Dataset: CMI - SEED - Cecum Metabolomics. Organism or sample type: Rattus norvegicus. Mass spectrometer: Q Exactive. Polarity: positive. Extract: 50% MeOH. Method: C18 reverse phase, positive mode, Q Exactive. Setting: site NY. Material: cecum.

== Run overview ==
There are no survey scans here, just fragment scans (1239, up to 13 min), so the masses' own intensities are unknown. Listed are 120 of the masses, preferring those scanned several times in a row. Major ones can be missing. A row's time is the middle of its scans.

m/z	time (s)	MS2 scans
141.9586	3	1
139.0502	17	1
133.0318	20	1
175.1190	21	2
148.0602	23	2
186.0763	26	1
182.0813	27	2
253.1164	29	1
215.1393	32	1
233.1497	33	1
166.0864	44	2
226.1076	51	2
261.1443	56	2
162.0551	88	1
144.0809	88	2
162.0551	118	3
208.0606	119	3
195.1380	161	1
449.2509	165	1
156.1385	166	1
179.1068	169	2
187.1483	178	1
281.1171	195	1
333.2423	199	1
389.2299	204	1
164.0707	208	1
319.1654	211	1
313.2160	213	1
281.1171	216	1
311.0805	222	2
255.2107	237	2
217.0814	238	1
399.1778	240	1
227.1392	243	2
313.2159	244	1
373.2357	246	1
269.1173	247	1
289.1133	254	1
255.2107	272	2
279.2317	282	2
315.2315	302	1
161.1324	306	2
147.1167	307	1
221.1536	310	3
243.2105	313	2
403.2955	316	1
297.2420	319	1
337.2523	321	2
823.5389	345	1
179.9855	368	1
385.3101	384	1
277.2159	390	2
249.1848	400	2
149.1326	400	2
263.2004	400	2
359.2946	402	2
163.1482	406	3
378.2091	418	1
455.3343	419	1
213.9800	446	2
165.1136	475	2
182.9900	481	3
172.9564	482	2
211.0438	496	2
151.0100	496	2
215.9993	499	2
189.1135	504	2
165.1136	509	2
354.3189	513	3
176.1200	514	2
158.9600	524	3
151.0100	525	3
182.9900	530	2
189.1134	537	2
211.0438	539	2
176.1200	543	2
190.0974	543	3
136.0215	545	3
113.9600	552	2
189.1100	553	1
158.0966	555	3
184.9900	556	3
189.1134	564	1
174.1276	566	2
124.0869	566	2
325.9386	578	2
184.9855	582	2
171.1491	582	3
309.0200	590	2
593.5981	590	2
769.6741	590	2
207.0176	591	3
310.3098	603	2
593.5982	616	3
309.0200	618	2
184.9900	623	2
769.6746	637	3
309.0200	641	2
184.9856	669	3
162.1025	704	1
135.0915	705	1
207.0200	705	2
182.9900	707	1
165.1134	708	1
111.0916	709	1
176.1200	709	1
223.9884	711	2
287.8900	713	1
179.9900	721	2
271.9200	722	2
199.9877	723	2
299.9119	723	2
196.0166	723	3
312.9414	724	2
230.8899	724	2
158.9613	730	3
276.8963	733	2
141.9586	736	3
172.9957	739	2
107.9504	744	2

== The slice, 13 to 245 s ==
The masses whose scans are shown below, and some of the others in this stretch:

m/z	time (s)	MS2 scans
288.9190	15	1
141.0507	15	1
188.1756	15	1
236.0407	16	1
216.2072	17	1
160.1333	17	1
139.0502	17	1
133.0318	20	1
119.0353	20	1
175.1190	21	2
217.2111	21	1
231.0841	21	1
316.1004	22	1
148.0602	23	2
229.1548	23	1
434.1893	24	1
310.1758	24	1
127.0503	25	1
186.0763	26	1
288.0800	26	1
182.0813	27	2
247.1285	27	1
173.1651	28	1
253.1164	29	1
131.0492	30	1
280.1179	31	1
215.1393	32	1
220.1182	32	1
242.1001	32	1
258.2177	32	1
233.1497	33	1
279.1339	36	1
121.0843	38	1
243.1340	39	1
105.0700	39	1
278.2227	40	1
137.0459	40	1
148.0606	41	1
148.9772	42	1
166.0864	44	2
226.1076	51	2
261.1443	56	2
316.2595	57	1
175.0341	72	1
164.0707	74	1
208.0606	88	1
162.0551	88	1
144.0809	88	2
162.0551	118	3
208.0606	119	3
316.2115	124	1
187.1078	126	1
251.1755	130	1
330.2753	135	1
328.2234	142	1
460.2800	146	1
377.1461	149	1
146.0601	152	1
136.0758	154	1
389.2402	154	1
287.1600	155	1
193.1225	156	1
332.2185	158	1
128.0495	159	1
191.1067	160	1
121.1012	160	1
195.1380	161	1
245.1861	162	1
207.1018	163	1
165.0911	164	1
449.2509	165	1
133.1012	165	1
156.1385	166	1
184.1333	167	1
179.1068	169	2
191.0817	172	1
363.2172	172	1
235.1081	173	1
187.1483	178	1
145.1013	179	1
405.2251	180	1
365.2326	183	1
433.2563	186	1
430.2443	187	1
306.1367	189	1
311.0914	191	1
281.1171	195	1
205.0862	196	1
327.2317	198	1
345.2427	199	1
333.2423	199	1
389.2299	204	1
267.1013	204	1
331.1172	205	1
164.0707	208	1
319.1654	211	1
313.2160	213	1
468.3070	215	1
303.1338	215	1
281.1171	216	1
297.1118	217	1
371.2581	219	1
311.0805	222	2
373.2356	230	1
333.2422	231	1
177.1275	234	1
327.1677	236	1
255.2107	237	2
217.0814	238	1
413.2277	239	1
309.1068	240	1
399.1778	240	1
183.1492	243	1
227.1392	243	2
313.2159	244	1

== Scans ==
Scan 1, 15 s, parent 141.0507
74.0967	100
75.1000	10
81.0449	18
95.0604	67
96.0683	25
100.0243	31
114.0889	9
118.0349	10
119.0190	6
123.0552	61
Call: Formula: undetermined. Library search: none.

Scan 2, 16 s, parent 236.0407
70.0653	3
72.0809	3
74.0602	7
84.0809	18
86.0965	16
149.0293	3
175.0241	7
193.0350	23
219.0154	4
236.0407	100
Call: Tentative composition C6H12KN3NaO3+. Another ion of the same compound would help confirm this.
Annotated peaks: 236.0407 precursor | 193.0350 C5H11KN2NaO2+ (loss of HNCO) | 175.0241 C5H9KN2NaO+ (loss of CH3NO2) | 86.0965 C5H12N+ (loss of CKN2NaO3) | 84.0809 C5H10N+ (loss of CH2KN2NaO3) | 74.0602 C3H8NO+ (loss of C3H4KN2NaO2) | 72.0809 C4H10N+ (loss of C2H2KN2NaO3) | 70.0653 C4H8N+ (loss of C2H4KN2NaO3)

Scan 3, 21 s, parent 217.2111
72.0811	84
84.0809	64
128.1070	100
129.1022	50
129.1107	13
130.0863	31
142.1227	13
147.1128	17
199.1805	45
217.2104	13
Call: Ion C11H26N3O+, likely [M+H]+ of C11H25N3O; structure open. Likely class: Carboximidic acids and derivatives. The selected precursor is its M+1 isotope peak.

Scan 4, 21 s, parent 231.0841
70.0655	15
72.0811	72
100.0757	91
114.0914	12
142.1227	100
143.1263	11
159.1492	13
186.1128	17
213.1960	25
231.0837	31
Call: By mass alone: 100.0757 C5H10NO+, 72.0811 C4H10N+, 70.0655 C4H8N+. Possible markers: 70.0655 (proline immonium). Formula: undetermined. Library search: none.

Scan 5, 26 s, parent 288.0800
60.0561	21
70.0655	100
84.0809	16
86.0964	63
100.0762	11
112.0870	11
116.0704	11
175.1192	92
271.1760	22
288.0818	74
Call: By mass alone: 86.0964 C5H12N+, 84.0809 C5H10N+, 70.0655 C4H8N+. Possible markers: 86.0964 (leucine or isoleucine immonium), 84.0809 (lysine or pipecolate immonium), 70.0655 (proline immonium). Formula: undetermined. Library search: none.

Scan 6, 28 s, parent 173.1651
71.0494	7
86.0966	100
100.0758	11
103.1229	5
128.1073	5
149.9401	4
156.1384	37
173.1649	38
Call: Ion C9H21N2O+, likely [M+H]+ of C9H20N2O; structure open. Likely class: Carboximidic acids and derivatives.
Candidates for C9H20N2O [M+H]+, with the chance of each: 0.11 N-(5-aminopentyl)butanamide, CCCC(=O)NCCCCCN (in silico) | 0.05 N-(5-aminopentyl)-2-methylpropanamide, CC(C)C(=O)NCCCCCN | 0.84 other
Annotated peaks: 173.1649 precursor | 156.1384 C9H18NO+ (loss of NH3) | 128.1073 C7H14NO+ (loss of C2H7N) | 103.1229 C5H15N2+ (loss of C4H6O) | 100.0758 C5H10NO+ (loss of C4H11N) | 86.0966 C5H12N+ (loss of C4H9NO) | 71.0494 C4H7O+ (loss of C5H14N2)

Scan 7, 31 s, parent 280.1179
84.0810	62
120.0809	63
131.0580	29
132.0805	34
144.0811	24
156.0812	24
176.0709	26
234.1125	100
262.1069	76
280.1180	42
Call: Ion formula C14H18NO5+; adduct and structure open.
Annotated peaks: 280.1180 precursor | 262.1069 C14H16NO4+ (loss of H2O) | 234.1125 C13H16NO3+ (loss of CH2O2) | 176.0709 C10H10NO2+ (loss of C4H8O3) | 156.0812 C11H10N+ (loss of C3H8O5) | 144.0811 C10H10N+ (loss of C4H8O5) | 132.0805 C9H10N+ (loss of C5H8O5) | 120.0809 C8H10N+ (loss of C6H8O5) | 84.0810 C5H10N+ (loss of C9H8O5)

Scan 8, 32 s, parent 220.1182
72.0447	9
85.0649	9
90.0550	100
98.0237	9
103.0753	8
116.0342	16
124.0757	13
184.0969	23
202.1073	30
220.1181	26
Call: pantothenic acid, C9H17NO5, [M+H]+, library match (level 2). SMILES CC(C)(CO)C(O)C(=O)NCCC(=O)O.
Annotated peaks: 220.1181 precursor | 202.1073 C9H16NO4+ (loss of H2O) | 184.0969 C9H14NO3+ (loss of 2 H2O) | 124.0757 C7H10NO+ | 116.0342 C4H6NO3+ from *C(=O)NCCC(=O)O | 103.0753 C5H11O2+ from *C(O)C(C)(C)CO | 98.0237 C4H4NO2+ | 90.0550 C3H8NO2+ (loss of C6H10O3) | 85.0649 C5H9O+ (loss of C4H9NO4) | 72.0447 C3H6NO+ (loss of C6H12O4)

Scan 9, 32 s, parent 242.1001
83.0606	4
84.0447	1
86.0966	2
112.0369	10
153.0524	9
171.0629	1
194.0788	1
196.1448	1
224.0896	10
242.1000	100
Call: Elutes with scan 8, and together they fit one molecule, C9H17NO5, as [M+H]+ there and [M+Na]+ here. Putatively pantothenic acid (C9H17NO5, [M+Na]+): CC(C)(CO)C(O)C(=O)NCCC(=O)O. Class: Organooxygen compounds.
Annotated peaks: 242.1000 precursor | 224.0896 C9H15NNaO4+ (loss of H2O) | 194.0788 C8H13NNaO3+ (loss of CH4O2) | 171.0629 C6H12NaO4+ (loss of C3H5NO) | 153.0524 C6H10NaO3+ (loss of C3H7NO2) | 112.0369 C3H7NNaO2+ (loss of C6H10O3)

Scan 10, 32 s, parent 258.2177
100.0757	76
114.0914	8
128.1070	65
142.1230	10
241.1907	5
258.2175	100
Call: Ion C13H28N3O2+, likely [M+H]+ of C13H27N3O2; structure open.
Candidates for C13H27N3O2 [M+H]+, with the chance of each: 0.12 CCCC(=O)NCCCCNCCCNC(C)=O (in silico) | 0.07 CCCC(=O)NCCCNCCCCNC(C)=O (in silico) | 0.81 other
Annotated peaks: 258.2175 precursor | 241.1907 C13H25N2O2+ (loss of NH3) | 142.1230 C8H16NO+ (loss of C5H12N2O) | 128.1070 C7H14NO+ (loss of C6H14N2O) | 114.0914 C6H12NO+ (loss of C7H16N2O) | 100.0757 C5H10NO+ (loss of C8H18N2O)

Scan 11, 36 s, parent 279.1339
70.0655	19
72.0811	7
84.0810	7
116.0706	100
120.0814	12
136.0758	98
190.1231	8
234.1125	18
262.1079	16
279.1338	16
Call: [M+H]+ of tyrosyl-proline (C14H18N2O4); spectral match. NC(Cc1ccc(O)cc1)C(=O)N1CCCC1C(=O)O.
Annotated peaks: 279.1338 precursor | 262.1079 C14H16NO4+ (loss of NH3) | 234.1125 C13H16NO3+ (loss of CH3NO) | 136.0758 C8H10NO+ tyrosine immonium | 120.0814 C8H10N+ phenylalanine immonium | 116.0706 C5H10NO2+ from *N1CCCC1C(=O)O | 84.0810 C5H10N+ (loss of C9H9NO4) | 72.0811 C4H10N+ | 70.0655 C4H8N+ pyrrolinium (proline/pyrrolidine immonium)

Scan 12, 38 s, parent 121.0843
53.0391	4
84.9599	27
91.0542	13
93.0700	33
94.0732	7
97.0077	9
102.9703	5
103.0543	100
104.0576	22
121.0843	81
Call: Ion formula C8H10N+; adduct and structure open. The selected precursor is its M+1 isotope peak.

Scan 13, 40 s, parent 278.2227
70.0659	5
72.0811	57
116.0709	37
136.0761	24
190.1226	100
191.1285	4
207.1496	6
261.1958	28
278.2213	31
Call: Ion C16H28N3O+, likely [M+H]+ of C16H27N3O; structure open.
Candidates for C16H27N3O [M+H]+, with the chance of each: 0.14 NCCCCNCCCNC(=O)CCc1ccccc1 (in silico) | 0.05 CCc1ccc(C(=O)NCCCNCCCCN)cc1 (in silico) | 0.03 NCCCNCCCCNC(=O)CCc1ccccc1 (in silico) | 0.78 other
Annotated peaks: 278.2213 precursor | 261.1958 C16H25N2O+ (loss of NH3) | 207.1496 C12H19N2O+ (loss of C4H9N) | 190.1226 C12H16NO+ (loss of C4H12N2) | 136.0761 C8H10NO+ (loss of C8H18N2) | 72.0811 C4H10N+ | 70.0659 C4H8N+

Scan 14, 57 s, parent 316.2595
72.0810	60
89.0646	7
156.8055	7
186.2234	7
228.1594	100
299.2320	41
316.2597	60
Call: Ion C16H34N3O3+, likely [M+H]+ of C16H33N3O3; structure open.
Candidates for C16H33N3O3 [M+H]+, with the chance of each: 0.14 NCCCCNCCCNC(=O)CCCCCCCC(=O)O (in silico) | 0.06 NCCCNCCCCNC(=O)CCCCCCCC(=O)O (in silico) | 0.80 other
Annotated peaks: 316.2597 precursor | 299.2320 C16H31N2O3+ (loss of NH3) | 228.1594 C12H22NO3+ (loss of C4H12N2) | 72.0810 C4H10N+

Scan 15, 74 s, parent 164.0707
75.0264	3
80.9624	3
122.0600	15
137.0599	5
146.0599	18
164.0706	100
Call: Ion C9H10NO2+, likely [M+H]+ of C9H9NO2; structure open.
Annotated peaks: 164.0706 precursor | 146.0599 C9H8NO+ (loss of H2O) | 137.0599 C8H9O2+ (loss of HCN) | 122.0600 C7H8NO+ (loss of C2H2O)

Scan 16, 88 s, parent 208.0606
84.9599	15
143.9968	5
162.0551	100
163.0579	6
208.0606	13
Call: Ion C10H10NO4+, likely [M+H]+ of C10H9NO4; structure open.
Annotated peaks: 208.0606 precursor | 162.0551 C9H8NO2+ (loss of CH2O2)

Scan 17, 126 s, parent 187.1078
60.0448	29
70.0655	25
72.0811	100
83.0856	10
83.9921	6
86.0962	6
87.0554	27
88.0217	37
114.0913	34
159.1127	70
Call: Ion formula C8H15N2O3+; adduct and structure open. Likely class: Carboxylic acids and derivatives.
Candidates for C8H14N2O3 [M+H]+, with the chance of each: 0.38 3-(hydroxymethyl)-6-propan-2-ylpiperazine-2,5-dione, CC(C)C1NC(=O)C(CO)NC1=O | 0.62 other
Annotated peaks: 159.1127 C7H15N2O2+ (loss of CO) | 114.0913 C6H12NO+ (loss of C2H3NO2) | 87.0554 C3H7N2O+ (loss of C5H8O2) | 86.0962 C5H12N+ (loss of C3H3NO3) | 83.0856 C6H11+ (loss of C2H4N2O3) | 72.0811 C4H10N+ (loss of C4H5NO3) | 70.0655 C4H8N+ (loss of C4H7NO3) | 60.0448 C2H6NO+ (loss of C6H9NO2)

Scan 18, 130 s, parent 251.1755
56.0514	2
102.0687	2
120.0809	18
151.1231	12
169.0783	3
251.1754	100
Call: Ion C14H23N2O2+, likely [M+H]+ of C14H22N2O2; structure open.
Candidates for C14H22N2O2 [M+H]+, with the chance of each: 0.33 CN(Cc1cccc(CN)c1)C(=O)OC(C)(C)C | 0.03 tert-butyl N-methyl-N-(2-phenylethylamino)carbamate, CN(NCCc1ccccc1)C(=O)OC(C)(C)C | 0.64 other
Annotated peaks: 251.1754 precursor | 151.1231 C9H15N2+ (loss of C5H8O2) | 120.0809 C8H10N+ (loss of C6H13NO2)

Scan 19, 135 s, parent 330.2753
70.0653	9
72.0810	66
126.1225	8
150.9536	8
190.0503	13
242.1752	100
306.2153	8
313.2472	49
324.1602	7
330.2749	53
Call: Ion C17H36N3O3+, likely [M+H]+ of C17H35N3O3; structure open.
Candidates for C17H35N3O3 [M+H]+, with the chance of each: 0.14 NCCCCNCCCNC(=O)CCCCCCCCC(=O)O (in silico) | 0.07 NCCCNCCCCNC(=O)CCCCCCCCC(=O)O (in silico) | 0.79 other
Annotated peaks: 330.2749 precursor | 242.1752 C13H24NO3+ (loss of C4H12N2) | 72.0810 C4H10N+ | 70.0653 C4H8N+

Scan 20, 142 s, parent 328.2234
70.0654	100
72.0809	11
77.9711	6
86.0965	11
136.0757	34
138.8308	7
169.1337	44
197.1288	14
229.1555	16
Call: Ion C16H30N3O4+, likely [M+H]+ of C16H29N3O4; structure open.
Candidates for C16H29N3O4 [M+H]+, with the chance of each: 0.08 Pro-Val-Ile, CCC(C)C(NC(=O)C(NC(=O)C1CCCN1)C(C)C)C(=O)O | 0.05 Diprotin B, CC(C)CC(NC(=O)C1CCCN1C(=O)C(N)C(C)C)C(=O)O | 0.87 other
Annotated peaks: 229.1555 C11H21N2O3+ (loss of C5H9NO) | 197.1288 C10H17N2O2+ (loss of C6H13NO2) | 169.1337 C9H17N2O+ (loss of C7H13NO3) | 136.0757 C8H10NO+ (loss of C8H20N2O3) | 86.0965 C5H12N+ | 72.0809 C4H10N+ | 70.0654 C4H8N+

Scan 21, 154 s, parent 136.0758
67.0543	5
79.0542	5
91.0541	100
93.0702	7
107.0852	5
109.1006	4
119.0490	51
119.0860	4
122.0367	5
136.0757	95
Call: Ion formula C8H10NO+; adduct and structure open.
Annotated peaks: 136.0757 precursor | 119.0490 C8H7O+ (loss of NH3) | 93.0702 C7H9+ (loss of HNCO) | 91.0541 C7H7+ (loss of CH3NO) | 79.0542 C6H7+ (loss of C2H3NO) | 67.0543 C5H7+ (loss of C3H3NO)

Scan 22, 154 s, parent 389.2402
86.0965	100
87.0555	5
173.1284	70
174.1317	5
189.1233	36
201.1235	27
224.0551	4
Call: Ion C17H33N4O6+, likely [M+H]+ of C17H32N4O6; structure open. Likely class: Polypeptides.
Candidates for C17H32N4O6 [M+H]+, with the chance of each: 0.12 CC(C)CC(NC(=O)C(N)CO)C(=O)NC(CC(C)C)C(=O)NCC(=O)O (in silico) | 0.03 CCC(C)C(NC(=O)C(N)CO)C(=O)NC(CC(C)C)C(=O)NCC(=O)O (in silico) | 0.85 other
Annotated peaks: 201.1235 C9H17N2O3+ (loss of C8H16N2O3) | 189.1233 C8H17N2O3+ | 173.1284 C8H17N2O2+ | 87.0555 C3H7N2O+ | 86.0965 C5H12N+

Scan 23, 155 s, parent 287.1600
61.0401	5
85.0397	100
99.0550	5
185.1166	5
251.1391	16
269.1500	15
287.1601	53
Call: Ion C13H23N2O5+, likely [M+H]+ of C13H22N2O5; structure open.
Candidates for C13H22N2O5 [M+H]+, with the chance of each: 0.13 O=C(O)CCCCCCCC(C(=O)O)C1CNC(=O)N1 (in silico) | 0.87 other
Annotated peaks: 287.1601 precursor | 269.1500 C13H21N2O4+ (loss of H2O) | 251.1391 C13H19N2O3+ (loss of 2 H2O) | 185.1166 C10H17O3+ (loss of C3H6N2O2) | 99.0550 C4H7N2O+ (loss of C9H16O4) | 85.0397 C3H5N2O+

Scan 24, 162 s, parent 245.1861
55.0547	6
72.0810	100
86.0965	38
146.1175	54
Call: Ion C12H25N2O3+, likely [M+H]+ of C12H24N2O3; structure open. Likely class: Carboxylic acids and derivatives.
Annotated peaks: 146.1175 C7H16NO2+ (loss of C5H9NO) | 86.0965 C5H12N+ (loss of C7H13NO3) | 72.0810 C4H10N+ (loss of C8H15NO3) | 55.0547 C4H7+ (loss of C8H18N2O3)

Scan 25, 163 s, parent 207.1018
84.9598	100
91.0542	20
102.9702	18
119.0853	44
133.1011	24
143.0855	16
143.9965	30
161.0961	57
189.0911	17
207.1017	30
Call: Ion formula C12H15O3+; adduct and structure open.
Candidates for C12H14O3 [M+H]+, with the chance of each: 0.08 4-methyl-2-oxatricyclo[6.3.1.04,12]dodec-7-ene-3,9-dione, CC12CCC=C3C(=O)CCC(OC1=O)C32 | 0.08 3a,4,5,6,9,10-hexahydro-1H-benzo[d][1]benzofuran-2,8-dione, O=C1C=C2CCCC3OC(=O)CC23CC1 | 0.06 CC12CCC(=O)C1C1(C=CC(=O)O1)CC2 | 0.78 other
Annotated peaks: 207.1017 precursor | 189.0911 C12H13O2+ (loss of H2O) | 161.0961 C11H13O+ (loss of CH2O2) | 143.0855 C11H11+ (loss of CH2O2 + H2O) | 133.1011 C10H13+ (loss of C2H2O3) | 119.0853 C9H11+ (loss of C3H4O3) | 91.0542 C7H7+ (loss of C5H8O3)

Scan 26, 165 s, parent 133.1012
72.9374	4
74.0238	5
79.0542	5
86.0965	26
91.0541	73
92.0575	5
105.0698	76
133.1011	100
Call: Precursor loses C2H4 to 105.0698, C3H6 to 91.0541. By mass alone: 105.0698 C8H9+, 91.0541 C7H7+, 79.0542 C6H7+. Possible markers: 91.0541 (benzyl or tropylium). Formula: undetermined. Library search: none.

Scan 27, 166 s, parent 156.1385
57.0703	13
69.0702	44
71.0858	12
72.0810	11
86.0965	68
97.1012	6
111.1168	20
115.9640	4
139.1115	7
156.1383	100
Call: Ion formula C9H18NO+; adduct and structure open.
Annotated peaks: 156.1383 precursor | 139.1115 C9H15O+ (loss of NH3) | 111.1168 C8H15+ (loss of CH3NO) | 97.1012 C7H13+ (loss of C2H5NO) | 86.0965 C5H12N+ (loss of C4H6O) | 72.0810 C4H10N+ (loss of C5H8O) | 71.0858 C5H11+ (loss of C4H7NO) | 69.0702 C5H9+ (loss of C4H9NO) | 57.0703 C4H9+ (loss of C5H9NO)

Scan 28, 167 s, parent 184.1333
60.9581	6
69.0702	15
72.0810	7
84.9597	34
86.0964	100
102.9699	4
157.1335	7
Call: Ion formula C10H18NO2+; adduct and structure open.
Annotated peaks: 86.0964 C5H12N+ (loss of C5H6O2) | 72.0810 C4H10N+ (loss of C6H8O2) | 69.0702 C5H9+ (loss of C5H9NO2)

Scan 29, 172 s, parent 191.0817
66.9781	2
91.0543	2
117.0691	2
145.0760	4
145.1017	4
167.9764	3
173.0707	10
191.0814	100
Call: Ion formula C10H11N2O2+; adduct and structure open. Possibly formed in the source.
Annotated peaks: 191.0814 precursor | 173.0707 C10H9N2O+ (loss of H2O) | 145.0760 C9H9N2+ (loss of CH2O2) | 117.0691 C9H9+ (loss of CH2N2O2) | 91.0543 C7H7+ (loss of C3H4N2O2)

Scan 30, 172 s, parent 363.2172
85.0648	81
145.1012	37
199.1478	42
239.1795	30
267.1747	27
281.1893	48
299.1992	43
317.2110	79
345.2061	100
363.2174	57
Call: Ion C21H31O5+, likely [M+H]+ of C21H30O5; structure open. Likely class: Steroids and steroid derivatives.
Candidates for C21H30O5 [M+H]+, with the chance of each: 0.10 5beta-Dihydroaldosterone, CC12CCC(=O)CC1CCC1C2C(O)CC2(C=O)C(C(=O)CO)CCC12 | 0.05 CC(=O)C1CCC2C3CCC4CC(=O)CCC4(C)C3C(O)CC12C(=O)O | 0.85 other
Annotated peaks: 363.2174 precursor | 345.2061 C21H29O4+ (loss of H2O) | 317.2110 C20H29O3+ (loss of CH2O2) | 281.1893 C20H25O+ | 267.1747 C19H23O+ | 239.1795 C18H23+ (loss of C3H8O5) | 199.1478 C15H19+ (loss of C6H12O5) | 145.1012 C11H13+ | 85.0648 C5H9O+

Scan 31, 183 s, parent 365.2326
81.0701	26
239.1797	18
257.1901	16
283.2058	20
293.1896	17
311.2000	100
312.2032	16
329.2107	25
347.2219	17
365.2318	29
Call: Ion C21H33O5+, likely [M+H]+ of C21H32O5; structure open.
Candidates for C21H32O5 [M+H]+, with the chance of each: 0.27 3a,11b,21-Trihydroxy-20-oxo-5b-pregnan-18-al, CC12CCC(O)CC1CCC1C2C(O)CC2(C=O)C(C(=O)CO)CCC12 | 0.16 Tetrahydrocortisone, CC12CCC(O)CC1CCC1C2C(=O)CC2(C)C1CCC2(O)C(=O)CO | 0.05 Tetrahydroaldosterone, CC12CCC(O)CC1CCC1C2C2CC3(C(O)O2)C(C(=O)CO)CCC13 | 0.52 other
Annotated peaks: 365.2318 precursor | 347.2219 C21H31O4+ (loss of H2O) | 329.2107 C21H29O3+ (loss of 2 H2O) | 311.2000 C21H27O2+ (loss of 3 H2O) | 293.1896 C21H25O+ | 283.2058 C20H27O+ | 257.1901 C18H25O+ (loss of C3H8O4) | 239.1797 C18H23+ | 81.0701 C6H9+

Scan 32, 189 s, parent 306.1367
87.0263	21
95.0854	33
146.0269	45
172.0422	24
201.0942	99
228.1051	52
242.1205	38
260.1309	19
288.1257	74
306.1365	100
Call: Ion C13H24NO5S+, likely [M+H]+ of C13H23NO5S; structure open.
Annotated peaks: 306.1365 precursor | 288.1257 C13H22NO4S+ (loss of H2O) | 260.1309 C12H22NO3S+ (loss of CH2O2) | 242.1205 C12H20NO2S+ (loss of CH2O2 + H2O) | 228.1051 C11H18NO2S+ (loss of C2H6O3) | 201.0942 C10H17O2S+ (loss of C3H7NO3) | 172.0422 C7H10NO2S+ (loss of C6H14O3) | 146.0269 C5H8NO2S+ (loss of C8H16O3) | 95.0854 C7H11+ | 87.0263 C4H7S+

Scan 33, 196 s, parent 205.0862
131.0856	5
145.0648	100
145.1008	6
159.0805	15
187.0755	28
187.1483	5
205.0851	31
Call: Ion formula C12H13O3+; adduct and structure open.
Annotated peaks: 205.0851 precursor | 187.0755 C12H11O2+ (loss of H2O) | 159.0805 C11H11O+ (loss of CH2O2) | 145.0648 C10H9O+ (loss of C2H4O2) | 131.0856 C10H11+ (loss of C2H2O3)

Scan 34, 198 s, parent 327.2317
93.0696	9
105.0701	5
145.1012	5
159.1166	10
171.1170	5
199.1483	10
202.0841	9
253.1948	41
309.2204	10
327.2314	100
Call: Ion formula C22H31O2+; adduct and structure open. Likely class: Steroids and steroid derivatives.
Annotated peaks: 327.2314 precursor | 309.2204 C22H29O+ (loss of H2O) | 253.1948 C19H25+ (loss of C3H6O2) | 199.1483 C15H19+ (loss of C7H12O2) | 171.1170 C13H15+ (loss of C9H16O2) | 159.1166 C12H15+ (loss of C10H16O2) | 145.1012 C11H13+ (loss of C11H18O2) | 105.0701 C8H9+ | 93.0696 C7H9+

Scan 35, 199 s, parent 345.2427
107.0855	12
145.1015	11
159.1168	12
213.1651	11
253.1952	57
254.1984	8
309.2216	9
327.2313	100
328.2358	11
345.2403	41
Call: Ion formula C22H33O3+; adduct and structure open. Likely class: Steroids and steroid derivatives.
Annotated peaks: 345.2403 precursor | 327.2313 C22H31O2+ (loss of H2O) | 309.2216 C22H29O+ (loss of 2 H2O) | 253.1952 C19H25+ (loss of C3H8O3) | 159.1168 C12H15+ (loss of C10H18O3) | 145.1015 C11H13+ | 107.0855 C8H11+

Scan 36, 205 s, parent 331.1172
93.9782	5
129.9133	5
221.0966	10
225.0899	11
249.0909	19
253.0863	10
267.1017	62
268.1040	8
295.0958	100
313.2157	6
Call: Ion C18H19O6+, likely [M+H]+ of C18H18O6; structure open.
Candidates for C18H18O6 [M+H]+, with the chance of each: 0.26 O=C(O)CCc1ccc(O)c(-c2cc(CCC(=O)O)ccc2O)c1 | 0.08 O=C(O)CCc1ccc(Oc2cc(CCC(=O)O)ccc2O)cc1 | 0.66 other
Annotated peaks: 295.0958 C18H15O4+ (loss of 2 H2O) | 267.1017 C17H15O3+ (loss of CH2O2 + H2O) | 253.0863 C16H13O3+ (loss of C2H6O3) | 249.0909 C17H13O2+ | 221.0966 C16H13O+ (loss of C2H6O5)

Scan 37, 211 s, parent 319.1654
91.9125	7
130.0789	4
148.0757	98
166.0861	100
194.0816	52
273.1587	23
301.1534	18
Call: Ion C17H23N2O4+, likely [M+H]+ of C17H22N2O4; structure open.
Annotated peaks: 194.0816 C10H12NO3+ (loss of C7H11NO) | 166.0861 C9H12NO2+ (loss of C8H11NO2) | 148.0757 C9H10NO+ (loss of C8H13NO3)

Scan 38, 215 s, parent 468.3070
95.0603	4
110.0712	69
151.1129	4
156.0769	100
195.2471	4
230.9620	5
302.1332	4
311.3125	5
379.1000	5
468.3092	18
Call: Ion C24H42N3O6+, likely [M+H]+ of C24H41N3O6; structure open.
Annotated peaks: 468.3092 precursor | 156.0769 C6H10N3O2+ | 110.0712 C5H8N3+ | 95.0603 C5H7N2+

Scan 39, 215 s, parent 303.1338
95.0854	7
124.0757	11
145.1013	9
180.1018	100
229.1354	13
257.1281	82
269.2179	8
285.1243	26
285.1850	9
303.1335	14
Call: Ion C16H19N2O4+, likely [M+H]+ of C16H18N2O4; structure open.
Candidates for C16H18N2O4 [M+H]+, with the chance of each: 0.17 C=CC1=C(C)C(=CC2=C(C)C(CCC(=O)O)C(=O)N2)NC1=O | 0.83 other
Annotated peaks: 303.1335 precursor | 285.1243 C16H17N2O3+ (loss of H2O) | 257.1281 C15H17N2O2+ (loss of CH2O2) | 180.1018 C10H14NO2+ (loss of C6H5NO2) | 145.1013 C11H13+ (loss of C5H6N2O4) | 124.0757 C7H10NO+ (loss of C9H9NO3) | 95.0854 C7H11+

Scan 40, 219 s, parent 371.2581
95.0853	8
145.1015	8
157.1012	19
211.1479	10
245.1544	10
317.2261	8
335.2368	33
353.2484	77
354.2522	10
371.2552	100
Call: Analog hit: 12-Ketolithocholic acid | CC(CCC(=O)O)C1CCC2C3CCC4CC(O)CCC4(C)C3CC(=O)C12C | [M+H-H2O]+ | delta -2.0157 | -H2. That gives C24H35O3+. The scaffold is a hypothesis.
Annotated peaks: 371.2552 precursor | 353.2484 C24H33O2+ (loss of H2O) | 335.2368 C24H31O+ (loss of 2 H2O) | 317.2261 C24H29+ (loss of 3 H2O) | 245.1544 C16H21O2+ (loss of C8H14O) | 211.1479 C16H19+ (loss of C8H16O3) | 157.1012 C12H13+ | 145.1015 C11H13+ | 95.0853 C7H11+

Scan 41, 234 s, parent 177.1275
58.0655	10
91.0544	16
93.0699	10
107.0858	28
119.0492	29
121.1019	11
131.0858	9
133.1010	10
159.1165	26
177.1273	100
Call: Ion formula C12H17O+; adduct and structure open. Possibly formed in the source.
Annotated peaks: 177.1273 precursor | 159.1165 C12H15+ (loss of H2O) | 133.1010 C10H13+ (loss of C2H4O) | 131.0858 C10H11+ (loss of C2H6O) | 121.1019 C9H13+ (loss of C3H4O) | 119.0492 C8H7O+ (loss of C4H10) | 107.0858 C8H11+ (loss of C4H6O) | 93.0699 C7H9+ (loss of C5H8O) | 91.0544 C7H7+ (loss of C5H10O)

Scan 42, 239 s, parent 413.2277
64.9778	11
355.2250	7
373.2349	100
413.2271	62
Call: Formula: undetermined. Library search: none.

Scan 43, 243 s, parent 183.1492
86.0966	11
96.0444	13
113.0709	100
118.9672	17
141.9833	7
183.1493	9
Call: Ion C10H19N2O+, likely [M+H]+ of C10H18N2O; structure open.
Annotated peaks: 183.1493 precursor | 113.0709 C5H9N2O+ (loss of C5H10) | 96.0444 C5H6NO+ (loss of C5H13N) | 86.0966 C5H12N+ (loss of C5H7NO)

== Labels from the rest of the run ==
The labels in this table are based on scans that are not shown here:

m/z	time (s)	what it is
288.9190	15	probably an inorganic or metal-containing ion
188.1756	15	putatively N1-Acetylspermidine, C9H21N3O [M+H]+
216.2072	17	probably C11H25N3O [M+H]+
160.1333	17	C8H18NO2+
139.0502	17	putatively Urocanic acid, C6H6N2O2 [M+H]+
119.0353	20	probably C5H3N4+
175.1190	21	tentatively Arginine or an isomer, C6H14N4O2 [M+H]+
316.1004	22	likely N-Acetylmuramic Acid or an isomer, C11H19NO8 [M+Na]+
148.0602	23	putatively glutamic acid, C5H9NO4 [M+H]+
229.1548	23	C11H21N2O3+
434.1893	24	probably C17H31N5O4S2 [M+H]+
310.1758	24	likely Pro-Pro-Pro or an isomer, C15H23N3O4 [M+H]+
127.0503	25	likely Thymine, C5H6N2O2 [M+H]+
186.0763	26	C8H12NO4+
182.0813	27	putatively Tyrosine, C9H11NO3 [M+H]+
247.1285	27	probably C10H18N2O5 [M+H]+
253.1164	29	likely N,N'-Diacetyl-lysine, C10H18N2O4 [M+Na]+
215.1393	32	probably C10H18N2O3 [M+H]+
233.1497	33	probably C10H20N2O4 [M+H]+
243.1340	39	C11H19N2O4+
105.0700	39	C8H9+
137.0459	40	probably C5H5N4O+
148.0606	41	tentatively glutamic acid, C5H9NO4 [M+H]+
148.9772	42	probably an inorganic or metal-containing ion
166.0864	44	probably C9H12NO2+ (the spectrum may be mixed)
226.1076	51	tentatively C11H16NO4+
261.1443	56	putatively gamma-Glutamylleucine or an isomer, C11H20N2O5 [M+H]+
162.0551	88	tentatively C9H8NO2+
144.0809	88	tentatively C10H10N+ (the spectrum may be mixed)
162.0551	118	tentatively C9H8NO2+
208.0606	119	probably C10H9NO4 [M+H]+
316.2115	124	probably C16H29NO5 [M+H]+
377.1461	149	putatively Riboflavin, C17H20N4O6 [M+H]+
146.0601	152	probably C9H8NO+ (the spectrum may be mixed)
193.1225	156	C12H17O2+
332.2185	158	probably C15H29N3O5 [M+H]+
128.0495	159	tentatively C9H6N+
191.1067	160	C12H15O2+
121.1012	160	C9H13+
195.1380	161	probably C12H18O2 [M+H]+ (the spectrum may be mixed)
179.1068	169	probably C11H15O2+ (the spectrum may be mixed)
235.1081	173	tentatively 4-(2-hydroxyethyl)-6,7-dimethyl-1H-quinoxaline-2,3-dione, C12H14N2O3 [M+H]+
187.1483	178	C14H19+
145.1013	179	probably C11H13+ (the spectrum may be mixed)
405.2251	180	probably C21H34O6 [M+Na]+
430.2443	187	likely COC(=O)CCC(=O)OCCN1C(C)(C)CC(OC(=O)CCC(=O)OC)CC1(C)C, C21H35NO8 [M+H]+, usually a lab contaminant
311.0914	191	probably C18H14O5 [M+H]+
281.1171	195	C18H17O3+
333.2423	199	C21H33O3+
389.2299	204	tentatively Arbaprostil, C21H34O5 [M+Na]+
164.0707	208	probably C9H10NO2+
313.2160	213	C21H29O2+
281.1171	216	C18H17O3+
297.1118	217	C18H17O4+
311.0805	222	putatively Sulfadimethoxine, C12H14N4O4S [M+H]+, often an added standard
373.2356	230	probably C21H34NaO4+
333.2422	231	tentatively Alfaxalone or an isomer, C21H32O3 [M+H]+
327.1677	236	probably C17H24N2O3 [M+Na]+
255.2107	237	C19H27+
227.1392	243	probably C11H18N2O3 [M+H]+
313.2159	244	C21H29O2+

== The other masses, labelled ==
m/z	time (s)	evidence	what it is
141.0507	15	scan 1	unlabelled
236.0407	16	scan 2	tentatively C6H12KN3NaO3+
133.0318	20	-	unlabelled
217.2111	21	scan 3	perhaps an isotope peak of C11H26N3O+
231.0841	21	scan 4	unlabelled
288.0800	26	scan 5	unlabelled
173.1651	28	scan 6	probably C9H20N2O [M+H]+
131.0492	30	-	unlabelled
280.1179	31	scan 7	C14H18NO5+
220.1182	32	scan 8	putatively pantothenic acid, C9H17NO5 [M+H]+
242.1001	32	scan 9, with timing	probably [M+Na]+ of the molecule that gives 220.1182 (putatively pantothenic acid)
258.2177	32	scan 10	probably C13H27N3O2 [M+H]+
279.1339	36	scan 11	putatively tyrosyl-proline, C14H18N2O4 [M+H]+
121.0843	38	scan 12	perhaps an isotope peak of C8H10N+
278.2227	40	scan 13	probably C16H27N3O [M+H]+
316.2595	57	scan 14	probably C16H33N3O3 [M+H]+
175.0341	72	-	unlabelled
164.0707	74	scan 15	probably C9H9NO2 [M+H]+
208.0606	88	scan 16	probably C10H9NO4 [M+H]+
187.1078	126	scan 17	C8H15N2O3+
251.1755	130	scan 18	probably C14H22N2O2 [M+H]+
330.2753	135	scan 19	probably C17H35N3O3 [M+H]+
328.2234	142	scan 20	probably C16H29N3O4 [M+H]+
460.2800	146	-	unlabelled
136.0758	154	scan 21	C8H10NO+
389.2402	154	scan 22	probably C17H32N4O6 [M+H]+
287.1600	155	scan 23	probably C13H22N2O5 [M+H]+
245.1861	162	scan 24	probably C12H24N2O3 [M+H]+
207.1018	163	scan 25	C12H15O3+
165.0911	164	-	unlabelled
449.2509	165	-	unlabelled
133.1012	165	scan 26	unlabelled
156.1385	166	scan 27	C9H18NO+
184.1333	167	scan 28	C10H18NO2+
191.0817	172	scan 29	C10H11N2O2+
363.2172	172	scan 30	probably C21H30O5 [M+H]+
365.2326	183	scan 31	probably C21H32O5 [M+H]+
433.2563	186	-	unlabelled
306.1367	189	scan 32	probably C13H23NO5S [M+H]+
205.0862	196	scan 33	C12H13O3+
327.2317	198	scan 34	C22H31O2+
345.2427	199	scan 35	C22H33O3+
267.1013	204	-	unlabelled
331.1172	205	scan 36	probably C18H18O6 [M+H]+
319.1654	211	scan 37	probably C17H22N2O4 [M+H]+
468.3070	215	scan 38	probably C24H41N3O6 [M+H]+
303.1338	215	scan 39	probably C16H18N2O4 [M+H]+
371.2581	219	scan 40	C24H35O3+
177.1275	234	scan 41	C12H17O+
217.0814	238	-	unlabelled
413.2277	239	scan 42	unlabelled
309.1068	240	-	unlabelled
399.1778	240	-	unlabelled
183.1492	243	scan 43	probably C10H18N2O [M+H]+

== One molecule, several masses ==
- At 32 s, 2 masses probably come from one molecule, putatively pantothenic acid (C9H17NO5): 220.1182 [M+H]+ and 242.1001 [M+Na]+.